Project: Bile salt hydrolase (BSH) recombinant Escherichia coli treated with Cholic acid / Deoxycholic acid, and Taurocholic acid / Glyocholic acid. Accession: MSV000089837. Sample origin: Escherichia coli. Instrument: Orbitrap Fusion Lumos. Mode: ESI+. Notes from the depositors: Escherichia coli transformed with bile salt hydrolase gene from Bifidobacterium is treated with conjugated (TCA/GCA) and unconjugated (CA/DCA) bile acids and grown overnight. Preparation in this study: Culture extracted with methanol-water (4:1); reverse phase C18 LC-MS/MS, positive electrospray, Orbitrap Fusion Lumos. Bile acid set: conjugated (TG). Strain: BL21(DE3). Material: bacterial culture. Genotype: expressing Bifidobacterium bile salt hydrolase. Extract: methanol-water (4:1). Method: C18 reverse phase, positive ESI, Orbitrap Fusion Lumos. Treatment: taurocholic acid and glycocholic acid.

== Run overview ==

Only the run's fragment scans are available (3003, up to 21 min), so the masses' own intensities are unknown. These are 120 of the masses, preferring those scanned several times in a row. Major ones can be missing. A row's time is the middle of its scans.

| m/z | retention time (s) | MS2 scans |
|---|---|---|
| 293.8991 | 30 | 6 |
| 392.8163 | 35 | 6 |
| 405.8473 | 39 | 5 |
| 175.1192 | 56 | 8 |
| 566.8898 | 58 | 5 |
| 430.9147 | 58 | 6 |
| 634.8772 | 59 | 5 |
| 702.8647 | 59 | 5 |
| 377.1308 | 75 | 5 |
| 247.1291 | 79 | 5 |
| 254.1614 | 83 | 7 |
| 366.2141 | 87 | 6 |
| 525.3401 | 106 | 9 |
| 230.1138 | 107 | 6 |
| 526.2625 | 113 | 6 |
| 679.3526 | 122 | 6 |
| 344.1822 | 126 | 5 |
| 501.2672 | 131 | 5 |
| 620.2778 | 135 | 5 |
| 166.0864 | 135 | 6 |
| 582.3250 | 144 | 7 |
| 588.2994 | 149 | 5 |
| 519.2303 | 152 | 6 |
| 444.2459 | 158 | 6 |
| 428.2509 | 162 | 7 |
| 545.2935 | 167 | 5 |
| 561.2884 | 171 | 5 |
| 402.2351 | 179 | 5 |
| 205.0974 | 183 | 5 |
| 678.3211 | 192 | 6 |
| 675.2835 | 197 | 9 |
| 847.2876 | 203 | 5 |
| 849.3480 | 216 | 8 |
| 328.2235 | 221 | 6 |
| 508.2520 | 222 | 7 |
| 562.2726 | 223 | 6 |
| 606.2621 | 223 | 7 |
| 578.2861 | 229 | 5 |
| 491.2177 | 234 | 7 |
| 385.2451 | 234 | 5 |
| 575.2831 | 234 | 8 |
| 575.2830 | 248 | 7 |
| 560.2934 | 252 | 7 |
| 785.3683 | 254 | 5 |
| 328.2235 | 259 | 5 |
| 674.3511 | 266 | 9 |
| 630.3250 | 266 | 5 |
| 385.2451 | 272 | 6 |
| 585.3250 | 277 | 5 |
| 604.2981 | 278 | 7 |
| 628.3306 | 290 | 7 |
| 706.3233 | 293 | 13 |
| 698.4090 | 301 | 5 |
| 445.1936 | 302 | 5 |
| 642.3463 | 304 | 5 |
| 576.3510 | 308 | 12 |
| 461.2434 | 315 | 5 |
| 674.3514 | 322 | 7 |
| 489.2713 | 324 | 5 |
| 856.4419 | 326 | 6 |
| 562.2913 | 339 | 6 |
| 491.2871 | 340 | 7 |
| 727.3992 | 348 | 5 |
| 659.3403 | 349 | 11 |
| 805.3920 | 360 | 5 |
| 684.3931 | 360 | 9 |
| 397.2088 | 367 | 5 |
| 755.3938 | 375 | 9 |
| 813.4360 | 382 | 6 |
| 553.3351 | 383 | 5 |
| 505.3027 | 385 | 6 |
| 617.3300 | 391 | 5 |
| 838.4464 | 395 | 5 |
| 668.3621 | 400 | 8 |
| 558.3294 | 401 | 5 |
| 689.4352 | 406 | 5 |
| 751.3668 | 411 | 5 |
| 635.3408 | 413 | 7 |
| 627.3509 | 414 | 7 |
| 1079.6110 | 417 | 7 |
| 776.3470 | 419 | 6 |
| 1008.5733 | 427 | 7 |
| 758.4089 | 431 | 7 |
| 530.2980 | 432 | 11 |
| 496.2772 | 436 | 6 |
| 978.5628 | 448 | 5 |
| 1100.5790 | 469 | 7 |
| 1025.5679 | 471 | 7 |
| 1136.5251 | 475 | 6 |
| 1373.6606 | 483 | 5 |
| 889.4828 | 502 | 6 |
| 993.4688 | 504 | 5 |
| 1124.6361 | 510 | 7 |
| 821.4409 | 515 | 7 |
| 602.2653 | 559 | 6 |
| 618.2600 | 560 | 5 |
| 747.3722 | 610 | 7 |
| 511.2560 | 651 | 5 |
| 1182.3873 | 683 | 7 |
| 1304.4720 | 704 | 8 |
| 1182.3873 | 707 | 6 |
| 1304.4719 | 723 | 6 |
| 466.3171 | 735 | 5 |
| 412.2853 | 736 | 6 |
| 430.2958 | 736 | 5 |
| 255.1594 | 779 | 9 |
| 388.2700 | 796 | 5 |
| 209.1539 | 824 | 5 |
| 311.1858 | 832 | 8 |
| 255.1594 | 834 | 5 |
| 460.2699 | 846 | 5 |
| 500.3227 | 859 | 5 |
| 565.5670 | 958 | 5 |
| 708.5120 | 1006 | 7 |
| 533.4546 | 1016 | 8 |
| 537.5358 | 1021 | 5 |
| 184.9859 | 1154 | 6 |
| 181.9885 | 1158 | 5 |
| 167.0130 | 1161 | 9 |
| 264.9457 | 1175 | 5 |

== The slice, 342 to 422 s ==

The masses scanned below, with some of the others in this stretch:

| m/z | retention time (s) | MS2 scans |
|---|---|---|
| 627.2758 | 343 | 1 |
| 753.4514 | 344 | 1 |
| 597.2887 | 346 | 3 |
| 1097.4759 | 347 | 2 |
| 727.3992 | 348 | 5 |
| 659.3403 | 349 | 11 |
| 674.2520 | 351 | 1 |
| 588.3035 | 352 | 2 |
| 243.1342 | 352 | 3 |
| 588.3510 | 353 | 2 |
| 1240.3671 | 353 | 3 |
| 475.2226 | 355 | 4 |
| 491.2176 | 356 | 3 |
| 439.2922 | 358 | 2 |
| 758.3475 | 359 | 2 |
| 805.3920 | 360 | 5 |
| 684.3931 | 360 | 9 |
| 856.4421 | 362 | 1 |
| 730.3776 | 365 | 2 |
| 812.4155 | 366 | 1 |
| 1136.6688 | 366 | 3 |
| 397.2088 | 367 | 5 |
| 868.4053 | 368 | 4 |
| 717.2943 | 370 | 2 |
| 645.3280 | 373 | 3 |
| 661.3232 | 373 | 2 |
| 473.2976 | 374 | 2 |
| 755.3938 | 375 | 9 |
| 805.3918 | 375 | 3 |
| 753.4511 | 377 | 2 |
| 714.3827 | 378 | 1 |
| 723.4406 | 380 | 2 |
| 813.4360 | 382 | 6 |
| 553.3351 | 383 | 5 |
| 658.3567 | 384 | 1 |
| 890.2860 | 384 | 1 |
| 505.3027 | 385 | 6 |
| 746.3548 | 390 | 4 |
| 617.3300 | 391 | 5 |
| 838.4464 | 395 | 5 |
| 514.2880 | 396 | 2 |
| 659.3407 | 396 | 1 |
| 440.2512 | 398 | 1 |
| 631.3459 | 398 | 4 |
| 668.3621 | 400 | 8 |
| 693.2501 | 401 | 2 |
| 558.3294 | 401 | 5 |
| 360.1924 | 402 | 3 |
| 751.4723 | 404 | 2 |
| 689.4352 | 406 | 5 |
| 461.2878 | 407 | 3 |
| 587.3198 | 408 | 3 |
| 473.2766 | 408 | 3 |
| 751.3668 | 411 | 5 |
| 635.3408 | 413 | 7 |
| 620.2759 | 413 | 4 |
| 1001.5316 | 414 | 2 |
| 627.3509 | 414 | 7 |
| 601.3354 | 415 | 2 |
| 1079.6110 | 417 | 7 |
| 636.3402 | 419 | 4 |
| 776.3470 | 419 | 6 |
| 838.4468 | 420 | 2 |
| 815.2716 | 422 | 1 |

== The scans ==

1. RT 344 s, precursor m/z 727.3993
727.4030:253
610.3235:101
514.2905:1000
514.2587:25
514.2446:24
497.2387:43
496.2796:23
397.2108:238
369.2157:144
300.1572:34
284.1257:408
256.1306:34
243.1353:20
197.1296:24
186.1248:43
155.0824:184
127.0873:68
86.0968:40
C32H55N8O11+; most likely C32H54N8O11 as [M+H]+. No structure assigned.
Peak formulas, by exact mass: 86.0968: C5H12N+; 127.0873: C6H11N2O+; 155.0824: C7H11N2O2+; 284.1257: C13H14N7O+; 369.2157: C20H27N5O2+•; 397.2108: C21H27N5O3+•; 497.2387: C25H37O10+; 514.2905: C28H40N3O6+; 727.4030: precursor
Candidates for C32H54N8O11 [M+H]+, with the chance of each: CCC(C)C(NC(=O)C(CCC(=O)O)NC(=O)CNC(=O)C1CCCN1C(=O)C(NC(=O)C(N)CC(N)=O)C(C)C)C(=O)NC(C(=O)O)C(C)C (in silico) (0.08); CC(C)CC(NC(=O)C(CCC(=O)O)NC(=O)CNC(=O)C1CCCN1C(=O)C(NC(=O)C(N)CC(N)=O)C(C)C)C(=O)NC(C(=O)O)C(C)C (in silico) (0.03); none of these (0.89)

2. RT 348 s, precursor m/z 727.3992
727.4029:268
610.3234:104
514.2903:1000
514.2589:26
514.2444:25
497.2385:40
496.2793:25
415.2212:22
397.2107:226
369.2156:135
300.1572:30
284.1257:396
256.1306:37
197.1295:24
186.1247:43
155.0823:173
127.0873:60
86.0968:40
C32H55N8O11+; most likely C32H54N8O11 as [M+H]+. No structure assigned.
Peak formulas, by exact mass: 127.0873: C6H11N2O+; 155.0823: C7H11N2O2+; 284.1257: C13H14N7O+; 397.2107: C21H27N5O3+•; 497.2385: C25H37O10+; 514.2903: C28H40N3O6+; 727.4029: precursor
Candidates for C32H54N8O11 [M+H]+, with the chance of each: CCC(C)C(NC(=O)C(CCC(=O)O)NC(=O)CNC(=O)C1CCCN1C(=O)C(NC(=O)C(N)CC(N)=O)C(C)C)C(=O)NC(C(=O)O)C(C)C (in silico) (0.08); CC(C)CC(NC(=O)C(CCC(=O)O)NC(=O)CNC(=O)C1CCCN1C(=O)C(NC(=O)C(N)CC(N)=O)C(C)C)C(=O)NC(C(=O)O)C(C)C (in silico) (0.03); none of these (0.89)

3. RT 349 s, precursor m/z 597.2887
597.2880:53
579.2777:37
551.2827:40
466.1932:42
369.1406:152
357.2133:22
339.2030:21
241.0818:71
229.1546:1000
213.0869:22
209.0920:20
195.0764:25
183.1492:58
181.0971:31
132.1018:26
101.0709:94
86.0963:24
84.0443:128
C26H41N6O10+; most likely C26H40N6O10 as [M+H]+. No structure assigned.
Peak formulas, by exact mass: 84.0443: C4H6NO+; 101.0709: C4H9N2O+; 183.1492: C10H19N2O+; 229.1546: C11H21N2O3+; 241.0818: C10H13N2O5+; 369.1406: C15H21N4O7+; 466.1932: C20H28N5O8+ loss of C6H13NO2; 551.2827: C25H39N6O8+ loss of CH2O2; 597.2880: precursor
Candidates for C26H40N6O10 [M+H]+, with the chance of each: CCC(C)C(NC(=O)C1CCCN1C(=O)C(CCC(N)=O)NC(=O)C(CCC(=O)O)NC(=O)C1CCC(=O)N1)C(=O)O (in silico) (0.11); CC(C)CC(NC(=O)C1CCCN1C(=O)C(CCC(N)=O)NC(=O)C(CCC(=O)O)NC(=O)C1CCC(=O)N1)C(=O)O (in silico) (0.03); none of these (0.86)

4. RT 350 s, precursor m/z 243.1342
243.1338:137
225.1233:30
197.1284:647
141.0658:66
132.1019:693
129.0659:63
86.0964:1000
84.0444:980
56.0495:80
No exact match. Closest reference: Pyroglutamylvaline, CC(C)C(NC(=O)C1CCC(=O)N1)C(=O)O ([M+H]+ 229.1183), shifted by +14.0157 (+CH2). Formula C11H18N2O4, [M+H]+. Suggests one more CH2 (methylated form or homolog). The link is tentative.
Peak formulas, by exact mass: 56.0495: C3H6N+ loss of C8H13NO4; 84.0444: C4H6NO+ loss of C7H13NO3; 86.0964: C5H12N+ loss of C6H7NO4; 129.0659: C5H9N2O2+ loss of C6H10O2; 132.1019: C6H14NO2+ loss of C5H5NO2; 197.1284: C10H17N2O2+ loss of CH2O2; 225.1233: C11H17N2O3+ loss of H2O; 243.1338: precursor

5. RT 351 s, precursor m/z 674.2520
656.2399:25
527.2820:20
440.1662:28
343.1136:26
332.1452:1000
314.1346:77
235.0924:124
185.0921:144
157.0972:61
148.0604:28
Small ions: 157.0972 C7H13N2O2+. Candidate ion formulas, none certain: C27H40N5O15+ 0.17. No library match.

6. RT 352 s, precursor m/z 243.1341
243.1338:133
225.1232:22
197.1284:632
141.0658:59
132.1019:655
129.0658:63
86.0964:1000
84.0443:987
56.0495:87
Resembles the [M+H]+ spectrum of Pyroglutamylvaline (CC(C)C(NC(=O)C1CCC(=O)N1)C(=O)O, m/z 229.1183); the precursor differs by +CH2. Likely C11H18N2O4, observed as [M+H]+. Most simply one more CH2 (methylated form or homolog), position undetermined. The formula is firmer than the structure.
Peak formulas, by exact mass: 56.0495: C3H6N+ loss of C8H13NO4; 84.0443: C4H6NO+ loss of C7H13NO3; 86.0964: C5H12N+ loss of C6H7NO4; 129.0658: C5H9N2O2+ loss of C6H10O2; 132.1019: C6H14NO2+ loss of C5H5NO2; 197.1284: C10H17N2O2+ loss of CH2O2; 225.1232: C11H17N2O3+ loss of H2O; 243.1338: precursor

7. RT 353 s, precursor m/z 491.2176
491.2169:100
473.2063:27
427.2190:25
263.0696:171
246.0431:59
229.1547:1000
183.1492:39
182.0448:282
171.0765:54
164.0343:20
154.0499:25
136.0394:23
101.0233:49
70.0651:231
Ion formula C20H35N4O8S+; adduct and structure open.
Peak formulas, by exact mass: 70.0651: C4H8N+; 101.0233: C4H5O3+; 171.0765: C7H11N2O3+; 182.0448: C8H8NO4+; 229.1547: C11H21N2O3+; 246.0431: C9H12NO5S+; 491.2169: precursor

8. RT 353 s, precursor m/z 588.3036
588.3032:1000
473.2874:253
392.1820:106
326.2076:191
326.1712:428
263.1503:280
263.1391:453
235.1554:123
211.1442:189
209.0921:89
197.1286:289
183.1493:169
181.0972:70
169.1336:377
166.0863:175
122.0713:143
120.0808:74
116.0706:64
C29H42N5O8+; most likely C29H41N5O8 as [M+H]+. No structure assigned.
Peak formulas, by exact mass: 116.0706: C5H10NO2+; 120.0808: C8H10N+; 122.0713: C6H8N3+; 166.0863: C9H12NO2+; 169.1336: C9H17N2O+; 181.0972: C9H13N2O2+; 183.1493: C10H19N2O+; 197.1286: C10H17N2O2+; 209.0921: C10H13N2O3+; 211.1442: C11H19N2O2+; 235.1554: C12H19N4O+; 263.1391: C14H19N2O3+; 263.1503: C13H19N4O2+; 326.1712: C15H24N3O5+; 326.2076: C16H28N3O4+; 392.1820: C19H26N3O6+ loss of C10H16N2O2; 473.2874: C26H39N3O5+•; 588.3032: precursor
Candidates for C29H41N5O8 [M+H]+, with the chance of each: CC(C)C(NC(=O)C1CCCN1)C(=O)NC(CCC(=O)O)C(=O)N1CCCC1C(=O)NC(Cc1ccccc1)C(=O)O (0.49); none of these (0.51)

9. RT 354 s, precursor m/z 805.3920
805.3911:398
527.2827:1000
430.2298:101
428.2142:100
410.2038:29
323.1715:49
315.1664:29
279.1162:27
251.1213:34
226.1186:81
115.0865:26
C37H57N8O10S+; most likely C37H56N8O10S as [M+H]+. No structure assigned.
Peak formulas, by exact mass: 226.1186: C10H16N3O3+; 323.1715: C15H23N4O4+; 805.3911: precursor
Candidates for C37H56N8O10S [M+H]+, with the chance of each: CSCCC(N)C(=O)NC(Cc1ccccc1)C(=O)N1CCCC1C(=O)N1CCCC1C(=O)NC(CCC(N)=O)C(=O)NC(CO)C(=O)NC(C(=O)O)C(C)C (in silico) (0.19); none of these (0.81)

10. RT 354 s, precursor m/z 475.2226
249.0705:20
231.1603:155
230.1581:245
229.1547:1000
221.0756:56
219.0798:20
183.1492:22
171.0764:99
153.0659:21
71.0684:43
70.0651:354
Ion formula C20H35N4O7S+; adduct and structure open.
Peak formulas, by exact mass: 70.0651: C4H8N+; 171.0764: C7H11N2O3+; 229.1547: C11H21N2O3+

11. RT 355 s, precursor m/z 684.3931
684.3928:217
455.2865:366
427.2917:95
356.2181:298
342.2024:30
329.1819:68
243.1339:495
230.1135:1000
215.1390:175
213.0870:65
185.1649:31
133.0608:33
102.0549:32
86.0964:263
C31H54N7O10+; most likely C31H53N7O10 as [M+H]+. No structure assigned.
Peak formulas, by exact mass: 86.0964: C5H12N+; 213.0870: C9H13N2O4+; 215.1390: C10H19N2O3+; 230.1135: C9H16N3O4+; 243.1339: C11H19N2O4+; 329.1819: C14H25N4O5+; 356.2181: C17H30N3O5+; 427.2917: C21H39N4O5+; 455.2865: C22H39N4O6+; 684.3928: precursor

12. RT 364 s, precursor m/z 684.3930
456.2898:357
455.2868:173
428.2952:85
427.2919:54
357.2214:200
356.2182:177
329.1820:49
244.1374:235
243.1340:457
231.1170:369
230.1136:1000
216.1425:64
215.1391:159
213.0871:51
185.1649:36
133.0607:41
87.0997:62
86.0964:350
C31H54N7O10+; most likely C31H53N7O10 as [M+H]+. No structure assigned.
Peak formulas, by exact mass: 86.0964: C5H12N+; 133.0607: C4H9N2O3+; 213.0871: C9H13N2O4+; 215.1391: C10H19N2O3+; 230.1136: C9H16N3O4+; 243.1340: C11H19N2O4+; 329.1820: C14H25N4O5+; 357.2214: C26H29O+; 427.2919: C21H39N4O5+; 455.2868: C22H39N4O6+

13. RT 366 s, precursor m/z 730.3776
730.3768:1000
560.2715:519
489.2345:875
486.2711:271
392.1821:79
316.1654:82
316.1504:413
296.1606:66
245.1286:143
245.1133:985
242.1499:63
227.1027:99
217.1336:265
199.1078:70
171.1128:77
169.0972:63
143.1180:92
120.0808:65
C35H52N7O10+; most likely C35H51N7O10 as [M+H]+. No structure assigned.
Peak formulas, by exact mass: 120.0808: C8H10N+; 143.1180: C7H15N2O+; 169.0972: C8H13N2O2+; 171.1128: C8H15N2O2+; 199.1078: C9H15N2O3+; 217.1336: C13H17N2O+; 227.1027: C10H15N2O4+; 242.1499: C11H20N3O3+; 245.1133: C10H17N2O5+; 245.1286: C14H17N2O2+; 296.1606: C14H22N3O4+; 316.1504: C13H22N3O6+; 316.1654: C17H22N3O3+; 486.2711: C25H36N5O5+; 489.2345: C24H33N4O7+; 560.2715: C27H38N5O8+ loss of C8H14N2O2; 730.3768: precursor

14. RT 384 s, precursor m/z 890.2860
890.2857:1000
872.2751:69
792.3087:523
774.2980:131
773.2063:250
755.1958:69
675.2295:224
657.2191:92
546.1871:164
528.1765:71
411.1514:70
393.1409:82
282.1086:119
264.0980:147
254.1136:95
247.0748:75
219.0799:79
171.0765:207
Neutral losses: H2O to 872.2751, H3PO4 to 792.3087. Small ions: 171.0765 C7H11N2O3+. Formula: undetermined. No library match.

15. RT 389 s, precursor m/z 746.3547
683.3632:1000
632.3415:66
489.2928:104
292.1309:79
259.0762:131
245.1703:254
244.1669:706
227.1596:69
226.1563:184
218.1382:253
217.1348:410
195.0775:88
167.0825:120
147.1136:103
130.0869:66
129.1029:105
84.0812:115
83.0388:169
C35H52N7O9S+; most likely C35H51N7O9S as [M+H]+. No structure assigned. Class: Polypeptides.
Peak formulas, by exact mass: 84.0812: C5H10N+; 129.1029: C6H13N2O+; 130.0869: C6H12NO2+; 147.1136: C6H15N2O2+; 218.1382: C10H20NO4+; 292.1309: C15H14N7+; 683.3632: C34H49N7O8+•
Candidates for C35H51N7O9S [M+H]+, with the chance of each: CS(=O)CCC(NC(=O)C1CCC(=O)N1)C(=O)N1CCCC1C(=O)NC(Cc1ccccc1)C(=O)N1CCCC1C(=O)NC(CCCCN)C(=O)O (in silico) (0.18); none of these (0.82)

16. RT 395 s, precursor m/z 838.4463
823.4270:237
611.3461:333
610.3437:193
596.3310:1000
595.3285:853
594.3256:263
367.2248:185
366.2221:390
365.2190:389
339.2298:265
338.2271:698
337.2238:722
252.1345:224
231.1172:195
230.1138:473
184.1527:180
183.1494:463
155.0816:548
Tentatively CCC(C)C(NC(=O)C1CCCN1C(=O)CNC(=O)C1CCCN1C(=O)C(Cc1ccccc1)NC(=O)C1CCCN1)C(=O)N1CCCC1C(=O)NC(CC(N)=O)C(=O)O or a related isomer (C41H59N9O10, [M+H]+).
Peak formulas, by exact mass: 155.0816: C7H11N2O2+; 183.1494: C10H19N2O+; 230.1138: C9H16N3O4+; 252.1345: C12H18N3O3+; 337.2238: C17H29N4O3+; 366.2221: C27H28N+; 595.3285: C36H43N4O4+; 596.3310: C29H42N9O5+; 610.3437: C29H48N5O9+
Candidates for C41H59N9O10 [M+H]+, with the chance of each: CCC(C)C(NC(=O)C1CCCN1C(=O)CNC(=O)C1CCCN1C(=O)C(Cc1ccccc1)NC(=O)C1CCCN1)C(=O)N1CCCC1C(=O)NC(CC(N)=O)C(=O)O (0.11); none of these (0.89)

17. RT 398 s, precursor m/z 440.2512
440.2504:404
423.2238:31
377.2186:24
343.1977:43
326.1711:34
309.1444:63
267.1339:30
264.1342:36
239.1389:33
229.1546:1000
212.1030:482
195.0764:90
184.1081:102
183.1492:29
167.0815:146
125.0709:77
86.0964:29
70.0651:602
Best ion formula, uncertain: C20H34N5O6+. This spectrum alone may not be enough to confirm it.
Peak formulas, by exact mass: 70.0651: C4H8N+; 125.0709: C6H9N2O+; 167.0815: C8H11N2O2+; 184.1081: C8H14N3O2+; 195.0764: C9H11N2O3+; 212.1030: C9H14N3O3+; 229.1546: C11H21N2O3+; 309.1444: C15H21N2O5+ loss of C5H13N3O; 343.1977: C15H27N4O5+ loss of C5H7NO; 440.2504: precursor
Candidates for C20H33N5O6 [M+H]+, with the chance of each: CC(C)C(NC(=O)C1CCCN1)C(=O)N1CCCC1C(=O)NC(CCC(N)=O)C(=O)O (in silico) (0.08); CC(C)C(N)C(=O)N1CCCC1C(=O)N1CCCC1C(=O)NC(CCC(N)=O)C(=O)O (in silico) (0.03); none of these (0.89)

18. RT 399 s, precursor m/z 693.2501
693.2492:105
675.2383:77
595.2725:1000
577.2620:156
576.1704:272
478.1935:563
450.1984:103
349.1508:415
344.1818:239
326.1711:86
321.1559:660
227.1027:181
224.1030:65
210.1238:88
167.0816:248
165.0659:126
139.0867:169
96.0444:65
Best ion formula, uncertain: C26H42N6O14P+.
Peak formulas, by exact mass: 96.0444: C5H6NO+; 139.0867: C7H11N2O+; 165.0659: C8H9N2O2+; 167.0816: C8H11N2O2+; 210.1238: C10H16N3O2+; 224.1030: C10H14N3O3+; 227.1027: C10H15N2O4+; 321.1559: C15H21N4O4+; 326.1711: C15H24N3O5+; 344.1818: C15H26N3O6+; 349.1508: C16H21N4O5+; 450.1984: C20H28N5O7+; 576.1704: C21H31N5O12P+ loss of C5H11NO2; 577.2620: C24H42N4O10P+ loss of C2N2O4; 595.2725: C26H39N6O10+ loss of H3PO4; 675.2383: C26H40N6O13P+ loss of H2O; 693.2492: precursor
Candidates for C26H41N6O14P [M+H]+, with the chance of each: CC(NC(=O)C1CCC(=O)N1)C(=O)NC(COP(=O)(O)O)C(=O)N1CCCC1C(=O)NC(CCC(=O)O)C(=O)NC(C(=O)O)C(C)C (in silico) (0.13); none of these (0.87)

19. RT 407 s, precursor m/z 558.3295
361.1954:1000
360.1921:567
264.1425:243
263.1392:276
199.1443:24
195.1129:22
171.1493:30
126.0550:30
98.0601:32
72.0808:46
Likely CC(C)C(N)C(=O)NC(C(=O)N1CCCC1C(=O)N1CCCC1C(=O)NC(Cc1ccccc1)C(=O)O)C(C)C or a close isomer (C29H43N5O6, [M+H]+). Class: Polypeptides.
Peak formulas, by exact mass: 72.0808: C4H10N+; 263.1392: C14H19N2O3+; 360.1921: C19H26N3O4+ loss of C10H18N2O2; 361.1954: C14H27N5O6+•

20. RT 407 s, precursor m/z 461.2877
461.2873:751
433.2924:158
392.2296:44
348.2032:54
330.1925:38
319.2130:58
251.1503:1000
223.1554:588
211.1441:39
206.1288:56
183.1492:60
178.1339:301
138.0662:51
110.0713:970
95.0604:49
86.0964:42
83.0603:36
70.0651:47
Neutral losses: CO to 433.2924. Small ions: 138.0662 C6H8N3O+, 110.0713 C5H8N3+. Commonly read as 110.0713 (histidine immonium), though other structures fit. Candidate ion formulas, none certain: C23H37N6O4+ 0.31. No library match.

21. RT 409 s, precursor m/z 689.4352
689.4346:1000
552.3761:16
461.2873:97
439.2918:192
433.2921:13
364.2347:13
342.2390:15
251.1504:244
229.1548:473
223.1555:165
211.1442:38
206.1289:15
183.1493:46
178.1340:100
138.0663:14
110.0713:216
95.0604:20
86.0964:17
Tentatively CC(C)CC(N)C(=O)NC(Cc1cnc[nH]1)C(=O)NC(CC(C)C)C(=O)N1CCCC1C(=O)NC(CC(C)C)C(=O)N1CCCC1C(=O)O or a related isomer (C34H56N8O7, [M+H]+).
Peak formulas, by exact mass: 95.0604: C5H7N2+; 110.0713: C5H8N3+; 178.1340: C10H16N3+; 183.1493: C10H19N2O+; 211.1442: C11H19N2O2+; 223.1555: C11H19N4O+; 229.1548: C11H21N2O3+; 251.1504: C12H19N4O2+; 461.2873: C23H37N6O4+; 689.4346: precursor
Candidates for C34H56N8O7 [M+H]+, with the chance of each: CC(C)CC(N)C(=O)NC(Cc1cnc[nH]1)C(=O)NC(CC(C)C)C(=O)N1CCCC1C(=O)NC(CC(C)C)C(=O)N1CCCC1C(=O)O (0.37); none of these (0.63)

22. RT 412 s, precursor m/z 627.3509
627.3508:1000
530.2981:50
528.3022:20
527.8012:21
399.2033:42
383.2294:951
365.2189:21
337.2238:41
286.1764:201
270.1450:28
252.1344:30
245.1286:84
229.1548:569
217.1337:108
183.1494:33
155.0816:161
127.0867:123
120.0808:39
Tentatively Isoleucine, L-prolyl-phenylalanyl-prolylglycyl-prolyl-, CCC(C)C(NC(=O)C1CCCN1C(=O)CNC(=O)C1CCCN1C(=O)C(Cc1ccccc1)NC(=O)C1CCCN1)C(=O)O or a related isomer (C32H46N6O7, [M+H]+).
Peak formulas, by exact mass: 120.0808: C8H10N+; 127.0867: C6H11N2O+; 155.0816: C7H11N2O2+; 217.1337: C13H17N2O+; 229.1548: C11H21N2O3+; 245.1286: C14H17N2O2+; 286.1764: C13H24N3O4+; 337.2238: C17H29N4O3+; 383.2294: C18H31N4O5+; 399.2033: C21H27N4O4+; 530.2981: C27H40N5O6+ loss of C5H7NO; 627.3508: precursor

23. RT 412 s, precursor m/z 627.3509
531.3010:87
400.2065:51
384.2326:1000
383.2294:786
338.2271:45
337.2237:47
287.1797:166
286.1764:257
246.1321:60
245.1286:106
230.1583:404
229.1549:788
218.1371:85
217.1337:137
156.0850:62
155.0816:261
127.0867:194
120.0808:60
Tentatively Isoleucine, L-prolyl-phenylalanyl-prolylglycyl-prolyl-, CCC(C)C(NC(=O)C1CCCN1C(=O)CNC(=O)C1CCCN1C(=O)C(Cc1ccccc1)NC(=O)C1CCCN1)C(=O)O or a related isomer (C32H46N6O7, [M+H]+).
Peak formulas, by exact mass: 120.0808: C8H10N+; 127.0867: C6H11N2O+; 155.0816: C7H11N2O2+; 217.1337: C13H17N2O+; 229.1549: C11H21N2O3+; 245.1286: C14H17N2O2+; 286.1764: C13H24N3O4+; 287.1797: C22H23+; 337.2237: C17H29N4O3+; 383.2294: C18H31N4O5+; 384.2326: C27H30NO+

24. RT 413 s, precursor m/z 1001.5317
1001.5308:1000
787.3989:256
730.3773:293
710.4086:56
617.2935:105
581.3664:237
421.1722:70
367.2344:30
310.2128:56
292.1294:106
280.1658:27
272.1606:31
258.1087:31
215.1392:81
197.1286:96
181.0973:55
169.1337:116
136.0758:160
Tentatively CC(C)CC(NC(=O)C(NC(=O)C1CCCN1C(=O)C(CCC(=O)O)NC(=O)C(CCC(N)=O)NC(=O)C(N)Cc1ccc(O)cc1)C(C)C)C(=O)NCC(=O)N1CCCC1C(=O)NC(C(=O)O)C(C)C or a related isomer (C47H72N10O14, [M+H]+).
Peak formulas, by exact mass: 136.0758: C8H10NO+; 169.1337: C9H17N2O+; 181.0973: C9H13N2O2+; 197.1286: C10H17N2O2+; 215.1392: C10H19N2O3+; 258.1087: C10H16N3O5+; 272.1606: C12H22N3O4+; 280.1658: C14H22N3O3+; 292.1294: C14H18N3O4+; 310.2128: C16H28N3O3+; 1001.5308: precursor
Candidates for C47H72N10O14 [M+H]+, with the chance of each: CC(C)CC(NC(=O)C(NC(=O)C1CCCN1C(=O)C(CCC(=O)O)NC(=O)C(CCC(N)=O)NC(=O)C(N)Cc1ccc(O)cc1)C(C)C)C(=O)NCC(=O)N1CCCC1C(=O)NC(C(=O)O)C(C)C (0.37); none of these (0.63)

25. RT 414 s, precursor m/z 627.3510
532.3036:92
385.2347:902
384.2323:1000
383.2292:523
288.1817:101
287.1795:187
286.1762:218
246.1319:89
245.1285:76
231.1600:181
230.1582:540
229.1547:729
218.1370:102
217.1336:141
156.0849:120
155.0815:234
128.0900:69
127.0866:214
Tentatively Isoleucine, L-prolyl-phenylalanyl-prolylglycyl-prolyl-, CCC(C)C(NC(=O)C1CCCN1C(=O)CNC(=O)C1CCCN1C(=O)C(Cc1ccccc1)NC(=O)C1CCCN1)C(=O)O or a related isomer (C32H46N6O7, [M+H]+). Class: Polypeptides.
Peak formulas, by exact mass: 127.0866: C6H11N2O+; 155.0815: C7H11N2O2+; 217.1336: C13H17N2O+; 229.1547: C11H21N2O3+; 245.1285: C14H17N2O2+; 286.1762: C13H24N3O4+; 287.1795: C22H23+; 288.1817: C15H22N5O+; 383.2292: C18H31N4O5+; 384.2323: C27H30NO+; 385.2347: C20H29N6O2+

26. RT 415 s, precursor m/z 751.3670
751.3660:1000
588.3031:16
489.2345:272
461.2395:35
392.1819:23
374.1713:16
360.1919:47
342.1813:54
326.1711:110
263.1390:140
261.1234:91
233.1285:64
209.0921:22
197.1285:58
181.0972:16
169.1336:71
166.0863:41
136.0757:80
Likely CC(C)C(NC(=O)C1CCCN1C(=O)C(N)Cc1ccc(O)cc1)C(=O)NC(CCC(=O)O)C(=O)N1CCCC1C(=O)NC(Cc1ccccc1)C(=O)O or a close isomer (C38H50N6O10, [M+H]+).
Peak formulas, by exact mass: 136.0757: C8H10NO+; 166.0863: C9H12NO2+; 169.1336: C9H17N2O+; 181.0972: C9H13N2O2+; 197.1285: C10H17N2O2+; 209.0921: C10H13N2O3+; 233.1285: C13H17N2O2+; 261.1234: C14H17N2O3+; 263.1390: C14H19N2O3+; 326.1711: C15H24N3O5+; 342.1813: C19H24N3O3+; 360.1919: C19H26N3O4+; 374.1713: C19H24N3O5+; 392.1819: C19H26N3O6+; 461.2395: C23H33N4O6+; 489.2345: C24H33N4O7+; 588.3031: C29H42N5O8+ loss of C9H9NO2; 751.3660: precursor

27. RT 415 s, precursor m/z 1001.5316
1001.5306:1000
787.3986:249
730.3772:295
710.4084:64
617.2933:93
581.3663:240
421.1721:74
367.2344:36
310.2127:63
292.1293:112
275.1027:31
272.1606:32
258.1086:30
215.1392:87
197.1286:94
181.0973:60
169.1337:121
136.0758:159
Tentatively CC(C)CC(NC(=O)C(NC(=O)C1CCCN1C(=O)C(CCC(=O)O)NC(=O)C(CCC(N)=O)NC(=O)C(N)Cc1ccc(O)cc1)C(C)C)C(=O)NCC(=O)N1CCCC1C(=O)NC(C(=O)O)C(C)C or a related isomer (C47H72N10O14, [M+H]+).
Peak formulas, by exact mass: 136.0758: C8H10NO+; 169.1337: C9H17N2O+; 181.0973: C9H13N2O2+; 197.1286: C10H17N2O2+; 215.1392: C10H19N2O3+; 258.1086: C10H16N3O5+; 272.1606: C12H22N3O4+; 275.1027: C14H15N2O4+; 292.1293: C14H18N3O4+; 310.2127: C16H28N3O3+; 787.3986: C37H55N8O11+; 1001.5306: precursor
Candidates for C47H72N10O14 [M+H]+, with the chance of each: CC(C)CC(NC(=O)C(NC(=O)C1CCCN1C(=O)C(CCC(=O)O)NC(=O)C(CCC(N)=O)NC(=O)C(N)Cc1ccc(O)cc1)C(C)C)C(=O)NCC(=O)N1CCCC1C(=O)NC(C(=O)O)C(C)C (0.37); none of these (0.63)

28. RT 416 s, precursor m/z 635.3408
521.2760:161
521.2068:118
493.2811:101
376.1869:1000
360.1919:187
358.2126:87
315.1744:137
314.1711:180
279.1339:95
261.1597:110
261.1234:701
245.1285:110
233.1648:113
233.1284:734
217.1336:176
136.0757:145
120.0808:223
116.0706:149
C30H47N6O9+; most likely C30H46N6O9 as [M+H]+. No structure assigned. A better scan would help confirm this.
Peak formulas, by exact mass: 116.0706: C5H10NO2+; 120.0808: C8H10N+; 136.0757: C8H10NO+; 217.1336: C13H17N2O+; 233.1284: C13H17N2O2+; 233.1648: C14H21N2O+; 245.1285: C14H17N2O2+; 261.1234: C14H17N2O3+; 261.1597: C15H21N2O2+; 279.1339: C14H19N2O4+; 314.1711: C14H24N3O5+; 315.1744: C23H23O+; 358.2126: C20H28N3O3+; 360.1919: C19H26N3O4+; 376.1869: C19H26N3O5+; 493.2811: C28H37N4O4+; 521.2760: C29H37N4O5+
Candidates for C30H46N6O9 [M+H]+, with the chance of each: CC(C)CC(NC(=O)C1CCCN1C(=O)C1CCC(=O)N1)C(=O)N1CCCC1C(=O)N1CCCC1C(=O)NC(C(=O)O)C(C)O (in silico) (0.11); none of these (0.89)

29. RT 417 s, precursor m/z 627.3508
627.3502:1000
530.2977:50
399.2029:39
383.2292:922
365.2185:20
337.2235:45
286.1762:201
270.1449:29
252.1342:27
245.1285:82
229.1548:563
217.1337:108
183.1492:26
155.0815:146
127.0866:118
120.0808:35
Tentatively Isoleucine, L-prolyl-phenylalanyl-prolylglycyl-prolyl-, CCC(C)C(NC(=O)C1CCCN1C(=O)CNC(=O)C1CCCN1C(=O)C(Cc1ccccc1)NC(=O)C1CCCN1)C(=O)O or a related isomer (C32H46N6O7, [M+H]+). Class: Polypeptides.
Peak formulas, by exact mass: 127.0866: C6H11N2O+; 155.0815: C7H11N2O2+; 217.1337: C13H17N2O+; 229.1548: C11H21N2O3+; 245.1285: C14H17N2O2+; 286.1762: C13H24N3O4+; 337.2235: C17H29N4O3+; 383.2292: C18H31N4O5+; 399.2029: C21H27N4O4+; 530.2977: C27H40N5O6+ loss of C5H7NO; 627.3502: precursor

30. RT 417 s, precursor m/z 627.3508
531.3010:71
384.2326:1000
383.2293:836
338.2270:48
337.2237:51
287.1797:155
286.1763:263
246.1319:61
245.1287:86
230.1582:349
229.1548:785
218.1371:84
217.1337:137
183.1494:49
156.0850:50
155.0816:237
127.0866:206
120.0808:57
Tentatively Isoleucine, L-prolyl-phenylalanyl-prolylglycyl-prolyl-, CCC(C)C(NC(=O)C1CCCN1C(=O)CNC(=O)C1CCCN1C(=O)C(Cc1ccccc1)NC(=O)C1CCCN1)C(=O)O or a related isomer (C32H46N6O7, [M+H]+).
Peak formulas, by exact mass: 120.0808: C8H10N+; 127.0866: C6H11N2O+; 155.0816: C7H11N2O2+; 183.1494: C10H19N2O+; 217.1337: C13H17N2O+; 229.1548: C11H21N2O3+; 245.1287: C14H17N2O2+; 286.1763: C13H24N3O4+; 287.1797: C22H23+; 337.2237: C17H29N4O3+; 383.2293: C18H31N4O5+; 384.2326: C27H30NO+

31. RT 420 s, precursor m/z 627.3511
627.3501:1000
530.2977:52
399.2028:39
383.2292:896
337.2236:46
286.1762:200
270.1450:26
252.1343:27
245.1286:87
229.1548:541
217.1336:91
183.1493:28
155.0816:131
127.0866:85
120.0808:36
Tentatively Isoleucine, L-prolyl-phenylalanyl-prolylglycyl-prolyl-, CCC(C)C(NC(=O)C1CCCN1C(=O)CNC(=O)C1CCCN1C(=O)C(Cc1ccccc1)NC(=O)C1CCCN1)C(=O)O or a related isomer (C32H46N6O7, [M+H]+).
Peak formulas, by exact mass: 120.0808: C8H10N+; 127.0866: C6H11N2O+; 155.0816: C7H11N2O2+; 217.1336: C13H17N2O+; 229.1548: C11H21N2O3+; 245.1286: C14H17N2O2+; 286.1762: C13H24N3O4+; 337.2236: C17H29N4O3+; 383.2292: C18H31N4O5+; 399.2028: C21H27N4O4+; 530.2977: C27H40N5O6+ loss of C5H7NO; 627.3501: precursor

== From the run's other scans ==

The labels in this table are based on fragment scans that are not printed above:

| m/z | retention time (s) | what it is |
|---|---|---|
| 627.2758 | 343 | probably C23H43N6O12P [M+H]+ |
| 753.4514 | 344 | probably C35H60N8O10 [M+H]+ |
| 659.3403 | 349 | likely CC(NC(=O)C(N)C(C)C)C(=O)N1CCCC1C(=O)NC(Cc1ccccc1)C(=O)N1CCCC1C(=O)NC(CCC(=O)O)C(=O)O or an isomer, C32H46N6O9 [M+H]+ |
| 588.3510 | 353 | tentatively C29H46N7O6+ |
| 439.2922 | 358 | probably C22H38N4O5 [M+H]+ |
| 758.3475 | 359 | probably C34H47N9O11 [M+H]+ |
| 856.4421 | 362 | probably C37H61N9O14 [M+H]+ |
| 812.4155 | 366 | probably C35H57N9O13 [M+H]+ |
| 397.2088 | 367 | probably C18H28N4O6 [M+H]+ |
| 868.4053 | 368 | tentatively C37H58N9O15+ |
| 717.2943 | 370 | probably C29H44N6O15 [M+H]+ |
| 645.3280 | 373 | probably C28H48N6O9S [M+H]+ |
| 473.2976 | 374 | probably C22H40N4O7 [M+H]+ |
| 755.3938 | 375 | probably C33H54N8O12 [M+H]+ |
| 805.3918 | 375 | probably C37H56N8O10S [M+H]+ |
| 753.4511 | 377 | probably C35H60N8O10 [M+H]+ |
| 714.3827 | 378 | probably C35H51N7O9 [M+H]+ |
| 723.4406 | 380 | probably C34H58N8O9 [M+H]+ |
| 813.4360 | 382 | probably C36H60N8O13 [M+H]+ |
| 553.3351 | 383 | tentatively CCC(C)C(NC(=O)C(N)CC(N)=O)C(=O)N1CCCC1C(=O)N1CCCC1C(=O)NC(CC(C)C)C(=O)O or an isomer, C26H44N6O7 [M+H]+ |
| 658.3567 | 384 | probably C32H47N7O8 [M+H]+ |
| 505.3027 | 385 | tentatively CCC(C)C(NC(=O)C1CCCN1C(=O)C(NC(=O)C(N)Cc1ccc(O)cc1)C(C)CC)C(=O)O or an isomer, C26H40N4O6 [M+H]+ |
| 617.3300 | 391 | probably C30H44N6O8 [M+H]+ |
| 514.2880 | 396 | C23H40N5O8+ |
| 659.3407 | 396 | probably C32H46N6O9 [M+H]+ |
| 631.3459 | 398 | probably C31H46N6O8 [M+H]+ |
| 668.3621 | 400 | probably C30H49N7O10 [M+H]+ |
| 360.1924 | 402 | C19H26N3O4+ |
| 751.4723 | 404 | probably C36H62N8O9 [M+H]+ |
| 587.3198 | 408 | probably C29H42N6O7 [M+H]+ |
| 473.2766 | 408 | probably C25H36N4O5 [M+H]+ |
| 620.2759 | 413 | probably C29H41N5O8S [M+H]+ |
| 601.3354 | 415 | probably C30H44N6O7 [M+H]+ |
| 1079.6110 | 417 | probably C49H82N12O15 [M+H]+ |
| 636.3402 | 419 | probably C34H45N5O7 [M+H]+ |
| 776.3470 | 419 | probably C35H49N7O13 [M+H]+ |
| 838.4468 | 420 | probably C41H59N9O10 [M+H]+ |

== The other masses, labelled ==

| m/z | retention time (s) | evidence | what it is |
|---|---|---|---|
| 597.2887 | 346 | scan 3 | probably C26H40N6O10 [M+H]+ |
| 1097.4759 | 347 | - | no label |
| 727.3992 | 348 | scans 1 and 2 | probably C32H54N8O11 [M+H]+ |
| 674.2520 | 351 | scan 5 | no label |
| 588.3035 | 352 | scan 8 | probably C29H41N5O8 [M+H]+ |
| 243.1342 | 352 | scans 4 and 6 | probably C11H18N2O4 [M+H]+ |
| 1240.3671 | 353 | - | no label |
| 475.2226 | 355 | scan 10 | C20H35N4O7S+ |
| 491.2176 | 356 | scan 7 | C20H35N4O8S+ |
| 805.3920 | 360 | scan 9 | probably C37H56N8O10S [M+H]+ |
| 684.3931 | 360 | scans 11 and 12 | probably C31H53N7O10 [M+H]+ |
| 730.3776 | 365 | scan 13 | probably C35H51N7O10 [M+H]+ |
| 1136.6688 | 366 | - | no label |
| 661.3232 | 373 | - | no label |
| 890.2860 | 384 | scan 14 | no label |
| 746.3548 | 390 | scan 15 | probably C35H51N7O9S [M+H]+ |
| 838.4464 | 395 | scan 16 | tentatively CCC(C)C(NC(=O)C1CCCN1C(=O)CNC(=O)C1CCCN1C(=O)C(Cc1ccccc1)NC(=O)C1CCCN1)C(=O)N1CCCC1C(=O)NC(CC(N)=O)C(=O)O or an isomer, C41H59N9O10 [M+H]+ |
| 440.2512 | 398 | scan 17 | tentatively C20H34N5O6+ |
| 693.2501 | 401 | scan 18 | tentatively C26H42N6O14P+ |
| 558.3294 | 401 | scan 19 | likely CC(C)C(N)C(=O)NC(C(=O)N1CCCC1C(=O)N1CCCC1C(=O)NC(Cc1ccccc1)C(=O)O)C(C)C or an isomer, C29H43N5O6 [M+H]+ |
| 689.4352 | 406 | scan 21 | tentatively CC(C)CC(N)C(=O)NC(Cc1cnc[nH]1)C(=O)NC(CC(C)C)C(=O)N1CCCC1C(=O)NC(CC(C)C)C(=O)N1CCCC1C(=O)O or an isomer, C34H56N8O7 [M+H]+ |
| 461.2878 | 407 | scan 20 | no label |
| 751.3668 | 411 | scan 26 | likely CC(C)C(NC(=O)C1CCCN1C(=O)C(N)Cc1ccc(O)cc1)C(=O)NC(CCC(=O)O)C(=O)N1CCCC1C(=O)NC(Cc1ccccc1)C(=O)O or an isomer, C38H50N6O10 [M+H]+ |
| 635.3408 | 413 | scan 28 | probably C30H46N6O9 [M+H]+ |
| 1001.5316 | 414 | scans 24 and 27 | tentatively CC(C)CC(NC(=O)C(NC(=O)C1CCCN1C(=O)C(CCC(=O)O)NC(=O)C(CCC(N)=O)NC(=O)C(N)Cc1ccc(O)cc1)C(C)C)C(=O)NCC(=O)N1CCCC1C(=O)NC(C(=O)O)C(C)C or an isomer, C47H72N10O14 [M+H]+ |
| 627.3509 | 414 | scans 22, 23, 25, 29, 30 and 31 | tentatively Isoleucine, L-prolyl-phenylalanyl-prolylglycyl-prolyl- or an isomer, C32H46N6O7 [M+H]+ |
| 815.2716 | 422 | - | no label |